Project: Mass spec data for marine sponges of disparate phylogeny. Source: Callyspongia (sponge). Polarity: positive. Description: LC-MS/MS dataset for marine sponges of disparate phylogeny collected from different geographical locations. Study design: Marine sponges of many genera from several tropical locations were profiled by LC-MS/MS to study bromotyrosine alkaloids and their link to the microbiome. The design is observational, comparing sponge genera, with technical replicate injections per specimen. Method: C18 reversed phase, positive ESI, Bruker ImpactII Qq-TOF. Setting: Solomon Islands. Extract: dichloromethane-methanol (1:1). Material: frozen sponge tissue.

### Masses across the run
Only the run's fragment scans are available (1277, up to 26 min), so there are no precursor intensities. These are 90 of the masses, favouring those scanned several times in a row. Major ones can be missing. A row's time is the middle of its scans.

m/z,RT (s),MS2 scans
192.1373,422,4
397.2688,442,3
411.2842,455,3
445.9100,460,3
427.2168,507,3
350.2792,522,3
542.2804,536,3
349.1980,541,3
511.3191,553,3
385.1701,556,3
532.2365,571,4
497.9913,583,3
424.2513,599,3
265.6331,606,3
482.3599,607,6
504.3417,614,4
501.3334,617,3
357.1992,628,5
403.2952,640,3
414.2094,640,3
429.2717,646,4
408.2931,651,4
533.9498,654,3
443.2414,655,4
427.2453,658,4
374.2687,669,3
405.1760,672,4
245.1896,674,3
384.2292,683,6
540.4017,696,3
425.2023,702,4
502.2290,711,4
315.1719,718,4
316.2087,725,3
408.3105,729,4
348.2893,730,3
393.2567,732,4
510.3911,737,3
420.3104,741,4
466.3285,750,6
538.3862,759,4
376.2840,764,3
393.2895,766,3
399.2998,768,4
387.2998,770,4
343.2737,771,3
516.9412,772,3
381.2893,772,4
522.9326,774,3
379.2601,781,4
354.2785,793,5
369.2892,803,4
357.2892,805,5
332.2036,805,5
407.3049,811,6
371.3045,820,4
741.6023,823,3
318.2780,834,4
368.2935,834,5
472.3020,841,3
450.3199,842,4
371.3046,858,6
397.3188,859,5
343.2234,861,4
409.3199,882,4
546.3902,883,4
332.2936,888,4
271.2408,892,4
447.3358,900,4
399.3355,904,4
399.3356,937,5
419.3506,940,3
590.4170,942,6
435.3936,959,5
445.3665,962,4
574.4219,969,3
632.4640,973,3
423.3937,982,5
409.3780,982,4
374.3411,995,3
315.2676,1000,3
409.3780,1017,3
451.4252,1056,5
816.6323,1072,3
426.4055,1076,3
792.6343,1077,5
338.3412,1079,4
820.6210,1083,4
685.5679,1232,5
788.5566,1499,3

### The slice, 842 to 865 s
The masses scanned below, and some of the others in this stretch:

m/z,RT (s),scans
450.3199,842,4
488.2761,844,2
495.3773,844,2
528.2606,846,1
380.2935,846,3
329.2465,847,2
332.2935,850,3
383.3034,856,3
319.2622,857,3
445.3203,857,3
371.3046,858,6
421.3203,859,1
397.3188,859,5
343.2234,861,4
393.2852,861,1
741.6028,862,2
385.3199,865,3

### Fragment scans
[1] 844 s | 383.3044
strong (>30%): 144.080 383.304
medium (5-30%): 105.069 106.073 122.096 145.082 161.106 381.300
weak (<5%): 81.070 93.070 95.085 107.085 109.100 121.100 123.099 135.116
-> Ion C25H39N2O+, likely [M+H]+ of C25H38N2O; structure open. Class: Indoles and derivatives.

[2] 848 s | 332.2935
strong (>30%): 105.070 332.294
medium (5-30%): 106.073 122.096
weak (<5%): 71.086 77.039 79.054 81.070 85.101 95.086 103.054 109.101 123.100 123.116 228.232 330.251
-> Ion C22H38NO+, likely [M+H]+ of C22H37NO; structure open. Class: Fatty Acyls.

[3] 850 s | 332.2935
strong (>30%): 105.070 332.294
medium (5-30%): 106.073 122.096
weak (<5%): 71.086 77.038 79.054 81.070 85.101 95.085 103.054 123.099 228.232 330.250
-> Ion C22H38NO+, likely [M+H]+ of C22H37NO; structure open. Class: Fatty Acyls.

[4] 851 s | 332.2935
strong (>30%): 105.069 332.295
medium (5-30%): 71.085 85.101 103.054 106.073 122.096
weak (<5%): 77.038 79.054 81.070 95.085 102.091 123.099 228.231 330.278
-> Ion C22H38NO+, likely [M+H]+ of C22H37NO; structure open. Class: Fatty Acyls.

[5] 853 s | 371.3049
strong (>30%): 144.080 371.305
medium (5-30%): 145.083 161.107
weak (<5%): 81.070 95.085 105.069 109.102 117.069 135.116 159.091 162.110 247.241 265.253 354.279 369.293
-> [M+H]+ of tryptamine-C14:0 (C24H38N2O); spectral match. C(CCCCCCCCCCCC)C(=O)NCCc1c[nH]c2ccccc12 Chain isomers are possible.

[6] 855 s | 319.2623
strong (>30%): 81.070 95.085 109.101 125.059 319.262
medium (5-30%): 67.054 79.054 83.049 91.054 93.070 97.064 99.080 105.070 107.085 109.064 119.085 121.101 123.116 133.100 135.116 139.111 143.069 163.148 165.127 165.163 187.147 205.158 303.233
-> Composition C21H35O2+; not identified further.
Structure candidates for C21H34O2 [M+H]+, most likely first: 3alpha-hydroxy-5alpha-pregnan-20-one, CC(=O)C1CCC2C3CCC4CC(O)CCC4(C)C3CCC12C (0.16); not listed (0.84)

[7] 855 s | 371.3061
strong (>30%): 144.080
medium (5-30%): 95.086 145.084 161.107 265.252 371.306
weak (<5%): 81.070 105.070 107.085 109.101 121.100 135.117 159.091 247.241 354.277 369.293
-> Peaks explained: 161.107 C10H13N2+, 144.080 C10H10N+. [M+H]+ of C24H38N2O; probably tryptamine-C14:0, CCCCCCCCCCCCCC(=O)NCCc1c[nH]c2ccccc12 or a near isomer. Class: Indoles and derivatives.
Structure candidates for C24H38N2O [M+H]+, most likely first: tryptamine-C14:0, CCCCCCCCCCCCCC(=O)NCCc1c[nH]c2ccccc12 (0.23); not listed (0.77)

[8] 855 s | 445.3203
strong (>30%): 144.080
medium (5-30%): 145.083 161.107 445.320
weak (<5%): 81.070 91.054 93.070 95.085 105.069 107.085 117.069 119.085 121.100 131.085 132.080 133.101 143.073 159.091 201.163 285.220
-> Ion C30H41N2O+, likely [M+H]+ of C30H40N2O; structure open. Class: Indoles and derivatives.

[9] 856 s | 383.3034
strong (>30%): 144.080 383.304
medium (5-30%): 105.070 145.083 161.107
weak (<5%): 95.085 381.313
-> Ion C25H39N2O+, likely [M+H]+ of C25H38N2O; structure open. Class: Indoles and derivatives.

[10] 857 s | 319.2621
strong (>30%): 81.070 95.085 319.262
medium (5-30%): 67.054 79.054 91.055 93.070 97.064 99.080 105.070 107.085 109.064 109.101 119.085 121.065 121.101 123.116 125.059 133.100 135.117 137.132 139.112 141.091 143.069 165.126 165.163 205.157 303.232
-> Composition C21H35O2+; not identified further.

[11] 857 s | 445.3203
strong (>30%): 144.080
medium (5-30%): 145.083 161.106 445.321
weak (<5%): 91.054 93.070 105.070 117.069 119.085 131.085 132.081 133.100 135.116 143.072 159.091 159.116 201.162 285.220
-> Assigned product ions: 161.106 C10H13N2+, 144.080 C10H10N+. Ion C30H41N2O+, likely [M+H]+ of C30H40N2O; structure open. Class: Indoles and derivatives.

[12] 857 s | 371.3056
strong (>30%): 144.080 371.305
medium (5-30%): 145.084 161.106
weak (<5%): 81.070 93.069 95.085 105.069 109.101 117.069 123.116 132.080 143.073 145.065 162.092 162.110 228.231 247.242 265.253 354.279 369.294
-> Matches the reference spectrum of tryptamine-C14:0. Formula C24H38N2O, ion [M+H]+, structure CCCCCCCCCCCCCC(=O)NCCc1c[nH]c2ccccc12. The spectrum does not place double bonds or branches.

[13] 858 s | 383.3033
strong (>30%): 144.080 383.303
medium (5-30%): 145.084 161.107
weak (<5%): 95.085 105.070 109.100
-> Ion C25H39N2O+, likely [M+H]+ of C25H38N2O; structure open. Class: Indoles and derivatives.

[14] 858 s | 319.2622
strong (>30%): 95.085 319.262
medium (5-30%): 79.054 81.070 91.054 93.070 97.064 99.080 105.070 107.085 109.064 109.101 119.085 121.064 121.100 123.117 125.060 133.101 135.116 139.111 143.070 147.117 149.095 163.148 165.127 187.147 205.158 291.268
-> Composition C21H35O2+; not identified further.

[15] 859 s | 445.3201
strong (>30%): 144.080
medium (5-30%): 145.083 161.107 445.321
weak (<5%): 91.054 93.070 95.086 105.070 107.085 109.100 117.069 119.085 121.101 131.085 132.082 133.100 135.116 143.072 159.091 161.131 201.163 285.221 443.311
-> Ion C30H41N2O+, likely [M+H]+ of C30H40N2O; structure open. Class: Indoles and derivatives.

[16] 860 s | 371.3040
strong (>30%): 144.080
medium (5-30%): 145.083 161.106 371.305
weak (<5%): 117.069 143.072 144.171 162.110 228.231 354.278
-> The precursor loses H3N (ammonia) to 354.278. Level 2: tryptamine-C14:0 | C24H38N2O | [M+H]+ | CCCCCCCCCCCCCC(=O)NCCc1c[nH]c2ccccc12 Chain, branch and double-bond positions are not determined.

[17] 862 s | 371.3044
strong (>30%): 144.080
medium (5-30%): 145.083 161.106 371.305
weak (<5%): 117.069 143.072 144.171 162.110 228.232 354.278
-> Fragments: 161.106 C10H13N2+, 144.080 C10H10N+. [M+H]+ of tryptamine-C14:0 (C24H38N2O); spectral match. CCCCCCCCCCCCCC(=O)NCCc1c[nH]c2ccccc12 Branching and double-bond position are not determined by this spectrum.

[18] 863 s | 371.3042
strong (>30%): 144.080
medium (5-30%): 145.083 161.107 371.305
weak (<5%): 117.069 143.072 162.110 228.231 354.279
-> Fragments: 354.279 C24H36NO+, 161.107 C10H13N2+, 144.080 C10H10N+. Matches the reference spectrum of tryptamine-C14:0. Formula C24H38N2O, ion [M+H]+, structure CCCCCCCCCCCCCC(=O)NCCc1c[nH]c2ccccc12. The spectrum does not place double bonds or branches.

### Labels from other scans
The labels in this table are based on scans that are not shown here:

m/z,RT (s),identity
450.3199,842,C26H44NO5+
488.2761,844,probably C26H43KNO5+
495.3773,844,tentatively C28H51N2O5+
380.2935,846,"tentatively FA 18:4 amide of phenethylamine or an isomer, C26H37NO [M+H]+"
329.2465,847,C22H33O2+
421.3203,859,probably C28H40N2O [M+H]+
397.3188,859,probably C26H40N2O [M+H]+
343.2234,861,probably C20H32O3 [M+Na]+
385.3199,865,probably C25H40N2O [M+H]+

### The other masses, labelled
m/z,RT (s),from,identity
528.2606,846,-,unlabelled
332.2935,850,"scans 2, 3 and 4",probably C22H37NO [M+H]+
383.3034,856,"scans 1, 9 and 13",probably C25H38N2O [M+H]+
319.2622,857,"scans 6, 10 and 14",C21H35O2+
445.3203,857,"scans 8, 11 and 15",probably C30H40N2O [M+H]+
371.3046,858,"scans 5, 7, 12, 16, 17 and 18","putatively tryptamine-C14:0 or an isomer, C24H38N2O [M+H]+"
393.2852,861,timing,probably [M+Na]+ of the molecule that gives 371.3046 (putatively tryptamine-C14:0 or an isomer)
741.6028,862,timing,probably [2M+H]+ of the molecule that gives 371.3046 (putatively tryptamine-C14:0 or an isomer)

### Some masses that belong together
- At 858 s, 3 masses probably come from one molecule, putatively tryptamine-C14:0 or an isomer (C24H38N2O): 371.3046 [M+H]+, 393.2852 [M+Na]+ and 741.6028 [2M+H]+.